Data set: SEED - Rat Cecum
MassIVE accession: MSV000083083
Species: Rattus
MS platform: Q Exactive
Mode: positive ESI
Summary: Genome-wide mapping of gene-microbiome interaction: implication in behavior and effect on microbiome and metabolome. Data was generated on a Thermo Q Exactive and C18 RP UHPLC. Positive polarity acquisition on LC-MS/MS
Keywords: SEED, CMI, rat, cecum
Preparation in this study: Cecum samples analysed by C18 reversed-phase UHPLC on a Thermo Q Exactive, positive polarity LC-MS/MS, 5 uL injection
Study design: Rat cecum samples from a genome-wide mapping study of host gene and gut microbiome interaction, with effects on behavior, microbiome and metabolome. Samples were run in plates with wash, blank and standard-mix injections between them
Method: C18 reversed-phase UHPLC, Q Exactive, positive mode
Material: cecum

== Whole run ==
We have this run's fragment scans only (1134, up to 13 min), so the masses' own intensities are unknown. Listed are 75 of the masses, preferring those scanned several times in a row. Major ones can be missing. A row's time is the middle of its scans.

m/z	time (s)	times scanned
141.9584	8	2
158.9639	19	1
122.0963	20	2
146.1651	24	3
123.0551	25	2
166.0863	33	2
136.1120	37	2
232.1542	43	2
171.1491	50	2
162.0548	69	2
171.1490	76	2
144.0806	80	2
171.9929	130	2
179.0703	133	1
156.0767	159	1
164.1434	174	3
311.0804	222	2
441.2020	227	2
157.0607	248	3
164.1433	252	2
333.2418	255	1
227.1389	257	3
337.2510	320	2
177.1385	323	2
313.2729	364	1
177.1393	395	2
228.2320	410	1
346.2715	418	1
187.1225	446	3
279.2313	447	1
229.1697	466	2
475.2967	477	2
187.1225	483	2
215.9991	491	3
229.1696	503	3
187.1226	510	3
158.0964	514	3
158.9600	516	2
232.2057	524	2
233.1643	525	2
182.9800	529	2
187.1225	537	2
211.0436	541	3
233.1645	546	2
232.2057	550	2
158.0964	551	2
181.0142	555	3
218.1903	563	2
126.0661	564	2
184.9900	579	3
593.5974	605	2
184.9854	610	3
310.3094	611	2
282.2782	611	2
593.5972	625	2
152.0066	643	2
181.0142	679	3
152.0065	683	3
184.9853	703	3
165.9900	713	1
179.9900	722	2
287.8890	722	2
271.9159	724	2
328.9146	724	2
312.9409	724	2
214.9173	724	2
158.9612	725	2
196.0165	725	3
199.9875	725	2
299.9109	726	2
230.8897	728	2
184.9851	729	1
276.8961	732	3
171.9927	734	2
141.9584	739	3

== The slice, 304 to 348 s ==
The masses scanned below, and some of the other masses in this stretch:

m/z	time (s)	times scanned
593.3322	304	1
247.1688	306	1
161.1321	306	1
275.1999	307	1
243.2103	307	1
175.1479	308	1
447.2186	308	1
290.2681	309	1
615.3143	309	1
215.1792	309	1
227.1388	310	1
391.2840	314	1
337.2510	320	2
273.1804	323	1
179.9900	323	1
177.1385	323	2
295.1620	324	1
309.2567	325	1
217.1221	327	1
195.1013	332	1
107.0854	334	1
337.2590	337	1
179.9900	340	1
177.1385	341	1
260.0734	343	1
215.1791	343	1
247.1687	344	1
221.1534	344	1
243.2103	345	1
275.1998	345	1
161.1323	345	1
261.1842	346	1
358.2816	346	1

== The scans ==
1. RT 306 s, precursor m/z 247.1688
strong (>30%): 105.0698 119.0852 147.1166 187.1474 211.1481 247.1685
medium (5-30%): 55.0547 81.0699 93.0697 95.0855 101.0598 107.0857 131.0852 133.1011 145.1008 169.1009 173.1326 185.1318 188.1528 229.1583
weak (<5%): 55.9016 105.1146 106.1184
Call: The ion is C16H23O2+. Estimated probability 1.00.
Annotated peaks: 55.0547 = C4H7+ | 81.0699 = C6H9+ | 93.0697 = C7H9+ | 95.0855 = C7H11+ | 101.0598 = C5H9O2+ | 105.0698 = C8H9+ | 107.0857 = C8H11+ | 119.0852 = C9H11+ | 131.0852 = C10H11+ | 133.1011 = C10H13+ | 145.1008 = C11H13+ | 147.1166 = C11H15+ | 169.1009 = C13H13+ | 173.1326 = C13H17+ (loss of C3H6O2) | 185.1318 = C14H17+ (loss of C2H6O2) | 187.1474 = C14H19+ (loss of C2H4O2) | 211.1481 = C16H19+ (loss of 2 H2O) | 229.1583 = C16H21O+ (loss of H2O) | 247.1685 = C16H23O2+ (precursor)

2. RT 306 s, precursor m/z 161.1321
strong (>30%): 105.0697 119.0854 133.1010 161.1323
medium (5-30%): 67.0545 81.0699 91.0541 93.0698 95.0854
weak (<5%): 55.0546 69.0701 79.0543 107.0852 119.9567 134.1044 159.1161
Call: The ion is C12H17+. Estimated probability 0.99.
Annotated peaks: 55.0546 = C4H7+ | 67.0545 = C5H7+ (loss of C7H10) | 69.0701 = C5H9+ (loss of C7H8) | 79.0543 = C6H7+ (loss of C6H10) | 81.0699 = C6H9+ (loss of C6H8) | 91.0541 = C7H7+ (loss of C5H10) | 93.0698 = C7H9+ (loss of C5H8) | 95.0854 = C7H11+ (loss of C5H6) | 105.0697 = C8H9+ (loss of C4H8) | 107.0852 = C8H11+ (loss of C4H6) | 119.0854 = C9H11+ (loss of C3H6) | 133.1010 = C10H13+ (loss of C2H4) | 161.1323 = C12H17+ (precursor)

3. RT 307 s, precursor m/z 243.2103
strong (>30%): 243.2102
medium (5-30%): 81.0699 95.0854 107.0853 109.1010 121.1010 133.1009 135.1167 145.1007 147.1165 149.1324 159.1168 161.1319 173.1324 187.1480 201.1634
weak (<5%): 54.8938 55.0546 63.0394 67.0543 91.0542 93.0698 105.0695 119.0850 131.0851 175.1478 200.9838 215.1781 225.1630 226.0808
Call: The ion is C18H27+. Estimated probability 1.00.
Annotated peaks: 55.0546 = C4H7+ | 67.0543 = C5H7+ | 81.0699 = C6H9+ | 91.0542 = C7H7+ | 93.0698 = C7H9+ | 95.0854 = C7H11+ | 105.0695 = C8H9+ | 107.0853 = C8H11+ | 109.1010 = C8H13+ | 119.0850 = C9H11+ | 121.1010 = C9H13+ | 131.0851 = C10H11+ | 133.1009 = C10H13+ | 135.1167 = C10H15+ | 145.1007 = C11H13+ (loss of C7H14) | 147.1165 = C11H15+ (loss of C7H12) | 149.1324 = C11H17+ (loss of C7H10) | 159.1168 = C12H15+ (loss of C6H12) | 161.1319 = C12H17+ (loss of C6H10) | 173.1324 = C13H17+ (loss of C5H10) | 175.1478 = C13H19+ (loss of C5H8) | 187.1480 = C14H19+ (loss of C4H8) | 201.1634 = C15H21+ (loss of C3H6) | 243.2102 = C18H27+ (precursor)

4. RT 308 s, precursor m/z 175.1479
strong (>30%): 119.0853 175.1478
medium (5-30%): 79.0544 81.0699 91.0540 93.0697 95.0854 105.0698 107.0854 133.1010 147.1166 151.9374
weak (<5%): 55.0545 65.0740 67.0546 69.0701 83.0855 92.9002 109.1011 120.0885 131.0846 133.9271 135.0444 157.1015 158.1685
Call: The ion is C13H19+. Estimated probability 1.00.
Annotated peaks: 67.0546 = C5H7+ | 79.0544 = C6H7+ (loss of C7H12) | 81.0699 = C6H9+ (loss of C7H10) | 91.0540 = C7H7+ (loss of C6H12) | 93.0697 = C7H9+ (loss of C6H10) | 95.0854 = C7H11+ (loss of C6H8) | 105.0698 = C8H9+ (loss of C5H10) | 107.0854 = C8H11+ (loss of C5H8) | 119.0853 = C9H11+ (loss of C4H8) | 133.1010 = C10H13+ (loss of C3H6) | 147.1166 = C11H15+ (loss of C2H4) | 175.1478 = C13H19+ (precursor)

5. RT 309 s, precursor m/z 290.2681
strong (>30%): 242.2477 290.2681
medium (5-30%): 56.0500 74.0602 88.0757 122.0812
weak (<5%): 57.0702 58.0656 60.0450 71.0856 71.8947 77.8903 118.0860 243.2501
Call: Likely formula C16H35NO3 ([M+H]+, ion C16H36NO3+). Estimated probability 0.90. Likely class: Organonitrogen compounds.
Annotated peaks: 56.0500 = C3H6N+ | 57.0702 = C4H9+ | 58.0656 = C3H8N+ | 71.0856 = C5H11+ | 74.0602 = C3H8NO+ | 88.0757 = C4H10NO+ | 118.0860 = C5H12NO2+ | 122.0812 = C4H12NO3+ | 242.2477 = C15H32NO+ (loss of CH4O2) | 290.2681 = C16H36NO3+ (precursor)
Chance of each structure for C16H35NO3 [M+H]+: N,N-bis(2-hydroxyethyl)dodecan-1-amine oxide, CCCCCCCCCCCC[N+]([O-])(CCO)CCO: 0.49 | none of these: 0.51

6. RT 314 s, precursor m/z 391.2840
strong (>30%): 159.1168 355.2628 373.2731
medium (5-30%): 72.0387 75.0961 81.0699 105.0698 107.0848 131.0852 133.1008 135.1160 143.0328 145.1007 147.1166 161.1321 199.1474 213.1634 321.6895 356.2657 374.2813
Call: The ion is C24H39O4+. Estimated probability 1.00. Likely class: Steroids and steroid derivatives.
Annotated peaks: 81.0699 = C6H9+ | 105.0698 = C8H9+ | 107.0848 = C8H11+ | 131.0852 = C10H11+ | 133.1008 = C10H13+ | 135.1160 = C10H15+ | 143.0328 = C6H7O4+ | 145.1007 = C11H13+ | 147.1166 = C11H15+ | 159.1168 = C12H15+ | 161.1321 = C12H17+ | 199.1474 = C15H19+ | 213.1634 = C16H21+ | 355.2628 = C24H35O2+ (loss of 2 H2O) | 373.2731 = C24H37O3+ (loss of H2O)

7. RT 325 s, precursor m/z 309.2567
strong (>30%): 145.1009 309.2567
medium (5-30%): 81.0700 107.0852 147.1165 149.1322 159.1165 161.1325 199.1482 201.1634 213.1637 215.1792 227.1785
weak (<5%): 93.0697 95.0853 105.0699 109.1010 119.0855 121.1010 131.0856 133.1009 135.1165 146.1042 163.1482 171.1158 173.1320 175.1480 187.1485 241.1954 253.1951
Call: The ion is C23H33+. Possibly formed in the source. Estimated probability 0.98.
Annotated peaks: 81.0700 = C6H9+ | 95.0853 = C7H11+ | 105.0699 = C8H9+ | 107.0852 = C8H11+ | 109.1010 = C8H13+ | 119.0855 = C9H11+ | 121.1010 = C9H13+ | 131.0856 = C10H11+ | 133.1009 = C10H13+ | 135.1165 = C10H15+ | 145.1009 = C11H13+ | 147.1165 = C11H15+ | 149.1322 = C11H17+ | 159.1165 = C12H15+ | 161.1325 = C12H17+ | 163.1482 = C12H19+ | 199.1482 = C15H19+ | 201.1634 = C15H21+ | 213.1637 = C16H21+ (loss of C7H12) | 215.1792 = C16H23+ (loss of C7H10) | 227.1785 = C17H23+ (loss of C6H10) | 309.2567 = C23H33+ (precursor)

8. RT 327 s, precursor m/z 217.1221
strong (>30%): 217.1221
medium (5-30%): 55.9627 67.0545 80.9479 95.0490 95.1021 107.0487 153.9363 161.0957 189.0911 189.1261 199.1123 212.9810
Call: The ion is C14H17O2+. Estimated probability 1.00.
Annotated peaks: 67.0545 = C5H7+ | 95.0490 = C6H7O+ | 107.0487 = C7H7O+ | 161.0957 = C11H13O+ (loss of C3H4O) | 189.0911 = C12H13O2+ (loss of C2H4) | 199.1123 = C14H15O+ (loss of H2O) | 217.1221 = C14H17O2+ (precursor)

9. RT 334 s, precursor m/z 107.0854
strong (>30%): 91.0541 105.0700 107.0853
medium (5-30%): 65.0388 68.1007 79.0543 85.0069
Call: The ion is C8H11+. Estimated probability 1.00.
Annotated peaks: 65.0388 = C5H5+ (loss of C3H6) | 79.0543 = C6H7+ (loss of C2H4) | 91.0541 = C7H7+ (loss of CH4) | 107.0853 = C8H11+ (precursor)
Chance of each structure for C8H12O [M+H-H2O]+: 2,5-dimethylcyclohexa-2,4-dien-1-ol, CC1=CC=C(C)C(O)C1: 0.07 | 1,5-dimethylcyclohexa-2,4-dien-1-ol, CC1=CC=CC(C)(O)C1: 0.06 | 1,4-dimethylcyclohexa-2,4-dien-1-ol, CC1=CCC(C)(O)C=C1: 0.05 | none of these: 0.82

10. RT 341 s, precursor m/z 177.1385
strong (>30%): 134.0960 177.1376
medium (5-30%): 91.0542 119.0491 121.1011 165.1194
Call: The ion is C11H17N2+. Estimated probability 1.00.
Annotated peaks: 91.0542 = C7H7+ (loss of C4H10N2) | 121.1011 = C9H13+ (loss of C2H4N2) | 134.0960 = C9H12N+ (loss of C2H5N) | 177.1376 = C11H17N2+ (precursor)
Chance of each structure for C11H16N2 [M+H]+: 1-methyl-3-phenylpiperazine, CN1CCNC(c2ccccc2)C1: 0.15 | 1-(3-Methylphenyl)piperazine, Cc1cccc(N2CCNCC2)c1: 0.10 | 1-(4-methylphenyl)piperazine, Cc1ccc(N2CCNCC2)cc1: 0.03 | none of these: 0.72

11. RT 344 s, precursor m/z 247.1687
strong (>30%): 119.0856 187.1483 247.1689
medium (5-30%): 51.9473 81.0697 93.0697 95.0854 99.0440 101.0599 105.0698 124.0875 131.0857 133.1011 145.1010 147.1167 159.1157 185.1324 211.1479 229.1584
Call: The ion is C16H23O2+. Estimated probability 1.00.
Annotated peaks: 81.0697 = C6H9+ | 93.0697 = C7H9+ | 95.0854 = C7H11+ | 99.0440 = C5H7O2+ | 101.0599 = C5H9O2+ | 105.0698 = C8H9+ | 119.0856 = C9H11+ | 131.0857 = C10H11+ | 133.1011 = C10H13+ | 145.1010 = C11H13+ | 147.1167 = C11H15+ | 159.1157 = C12H15+ (loss of C4H8O2) | 185.1324 = C14H17+ (loss of C2H6O2) | 187.1483 = C14H19+ (loss of C2H4O2) | 211.1479 = C16H19+ (loss of 2 H2O) | 229.1584 = C16H21O+ (loss of H2O) | 247.1689 = C16H23O2+ (precursor)

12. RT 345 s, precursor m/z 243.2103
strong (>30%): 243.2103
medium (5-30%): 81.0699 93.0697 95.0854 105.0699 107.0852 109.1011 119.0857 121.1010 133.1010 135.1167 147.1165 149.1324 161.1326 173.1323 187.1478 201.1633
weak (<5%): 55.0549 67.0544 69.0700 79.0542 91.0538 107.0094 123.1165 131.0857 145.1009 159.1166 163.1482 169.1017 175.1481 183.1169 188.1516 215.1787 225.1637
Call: The ion is C18H27+. Estimated probability 1.00.
Annotated peaks: 67.0544 = C5H7+ | 69.0700 = C5H9+ | 79.0542 = C6H7+ | 81.0699 = C6H9+ | 91.0538 = C7H7+ | 93.0697 = C7H9+ | 95.0854 = C7H11+ | 105.0699 = C8H9+ | 107.0852 = C8H11+ | 109.1011 = C8H13+ | 119.0857 = C9H11+ | 121.1010 = C9H13+ | 123.1165 = C9H15+ | 131.0857 = C10H11+ | 133.1010 = C10H13+ | 135.1167 = C10H15+ | 145.1009 = C11H13+ (loss of C7H14) | 147.1165 = C11H15+ (loss of C7H12) | 149.1324 = C11H17+ (loss of C7H10) | 159.1166 = C12H15+ (loss of C6H12) | 161.1326 = C12H17+ (loss of C6H10) | 163.1482 = C12H19+ (loss of C6H8) | 173.1323 = C13H17+ (loss of C5H10) | 175.1481 = C13H19+ (loss of C5H8) | 187.1478 = C14H19+ (loss of C4H8) | 201.1633 = C15H21+ (loss of C3H6) | 215.1787 = C16H23+ (loss of C2H4) | 243.2103 = C18H27+ (precursor)

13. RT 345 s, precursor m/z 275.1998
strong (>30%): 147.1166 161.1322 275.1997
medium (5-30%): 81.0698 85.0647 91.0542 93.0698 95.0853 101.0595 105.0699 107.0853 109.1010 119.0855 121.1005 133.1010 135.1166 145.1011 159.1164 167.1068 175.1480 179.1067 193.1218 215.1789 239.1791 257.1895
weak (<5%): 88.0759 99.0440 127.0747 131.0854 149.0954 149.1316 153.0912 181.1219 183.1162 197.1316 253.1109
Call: The ion is C18H27O2+. Estimated probability 1.00.
Annotated peaks: 81.0698 = C6H9+ | 85.0647 = C5H9O+ | 91.0542 = C7H7+ | 93.0698 = C7H9+ | 95.0853 = C7H11+ | 99.0440 = C5H7O2+ | 101.0595 = C5H9O2+ | 105.0699 = C8H9+ | 107.0853 = C8H11+ | 109.1010 = C8H13+ | 119.0855 = C9H11+ | 121.1005 = C9H13+ | 127.0747 = C7H11O2+ | 131.0854 = C10H11+ | 133.1010 = C10H13+ | 135.1166 = C10H15+ | 145.1011 = C11H13+ | 147.1166 = C11H15+ | 149.0954 = C10H13O+ | 149.1316 = C11H17+ | 153.0912 = C9H13O2+ | 159.1164 = C12H15+ | 161.1322 = C12H17+ | 167.1068 = C10H15O2+ | 175.1480 = C13H19+ | 179.1067 = C11H15O2+ (loss of C7H12) | 181.1219 = C11H17O2+ (loss of C7H10) | 193.1218 = C12H17O2+ (loss of C6H10) | 197.1316 = C15H17+ | 215.1789 = C16H23+ (loss of C2H4O2) | 239.1791 = C18H23+ (loss of 2 H2O) | 257.1895 = C18H25O+ (loss of H2O) | 275.1997 = C18H27O2+ (precursor)

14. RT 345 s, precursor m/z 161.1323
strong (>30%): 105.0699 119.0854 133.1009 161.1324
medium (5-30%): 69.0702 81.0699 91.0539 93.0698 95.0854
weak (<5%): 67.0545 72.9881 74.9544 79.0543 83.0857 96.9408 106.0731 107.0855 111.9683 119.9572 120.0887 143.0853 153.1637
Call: The ion is C12H17+. Estimated probability 0.99.
Annotated peaks: 67.0545 = C5H7+ (loss of C7H10) | 69.0702 = C5H9+ (loss of C7H8) | 79.0543 = C6H7+ (loss of C6H10) | 81.0699 = C6H9+ (loss of C6H8) | 91.0539 = C7H7+ (loss of C5H10) | 93.0698 = C7H9+ (loss of C5H8) | 95.0854 = C7H11+ (loss of C5H6) | 105.0699 = C8H9+ (loss of C4H8) | 107.0855 = C8H11+ (loss of C4H6) | 119.0854 = C9H11+ (loss of C3H6) | 133.1009 = C10H13+ (loss of C2H4) | 161.1324 = C12H17+ (precursor)

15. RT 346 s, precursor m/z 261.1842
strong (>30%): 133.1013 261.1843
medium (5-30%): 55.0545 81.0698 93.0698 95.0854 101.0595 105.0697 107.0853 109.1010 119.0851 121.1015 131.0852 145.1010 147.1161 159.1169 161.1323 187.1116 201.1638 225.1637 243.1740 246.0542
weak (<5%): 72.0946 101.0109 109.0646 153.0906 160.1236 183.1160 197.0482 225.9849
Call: The ion is C17H25O2+. Estimated probability 1.00.
Annotated peaks: 55.0545 = C4H7+ | 81.0698 = C6H9+ | 93.0698 = C7H9+ | 95.0854 = C7H11+ | 101.0595 = C5H9O2+ | 105.0697 = C8H9+ | 107.0853 = C8H11+ | 109.0646 = C7H9O+ | 109.1010 = C8H13+ | 119.0851 = C9H11+ | 121.1015 = C9H13+ | 131.0852 = C10H11+ | 133.1013 = C10H13+ | 145.1010 = C11H13+ | 147.1161 = C11H15+ | 153.0906 = C9H13O2+ | 159.1169 = C12H15+ | 160.1236 = C12H16+• | 161.1323 = C12H17+ | 183.1160 = C14H15+ | 187.1116 = C13H15O+ (loss of C4H10O) | 201.1638 = C15H21+ (loss of C2H4O2) | 225.1637 = C17H21+ (loss of 2 H2O) | 243.1740 = C17H23O+ (loss of H2O) | 261.1843 = C17H25O2+ (precursor)

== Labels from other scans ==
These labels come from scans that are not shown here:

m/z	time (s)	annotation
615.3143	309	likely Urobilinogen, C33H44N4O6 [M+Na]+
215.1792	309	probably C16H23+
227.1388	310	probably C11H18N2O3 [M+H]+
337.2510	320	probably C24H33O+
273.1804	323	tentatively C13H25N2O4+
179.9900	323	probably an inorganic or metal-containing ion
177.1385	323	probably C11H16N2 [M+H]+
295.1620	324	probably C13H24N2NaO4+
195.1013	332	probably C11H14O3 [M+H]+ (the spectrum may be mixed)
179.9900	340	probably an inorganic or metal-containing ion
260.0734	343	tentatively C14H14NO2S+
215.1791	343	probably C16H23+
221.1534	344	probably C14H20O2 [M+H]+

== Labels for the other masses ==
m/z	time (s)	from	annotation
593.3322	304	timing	probably [M+H]+ of the molecule that gives 615.3143 (likely Urobilinogen)
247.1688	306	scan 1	C16H23O2+
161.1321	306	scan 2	C12H17+
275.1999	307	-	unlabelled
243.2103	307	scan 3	C18H27+
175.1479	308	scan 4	C13H19+
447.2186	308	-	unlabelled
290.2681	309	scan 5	probably C16H35NO3 [M+H]+
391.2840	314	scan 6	C24H39O4+
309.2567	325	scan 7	probably C23H33+
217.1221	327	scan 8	C14H17O2+
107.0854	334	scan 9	C8H11+
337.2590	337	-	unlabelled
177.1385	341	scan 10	C11H17N2+
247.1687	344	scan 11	C16H23O2+
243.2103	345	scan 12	C18H27+
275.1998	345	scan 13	C18H27O2+
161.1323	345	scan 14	C12H17+
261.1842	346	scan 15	C17H25O2+
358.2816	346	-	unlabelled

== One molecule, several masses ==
- At 309 s, 2 masses probably come from one molecule, likely Urobilinogen (C33H44N4O6): 615.3143 [M+Na]+ and 593.3322 [M+H]+.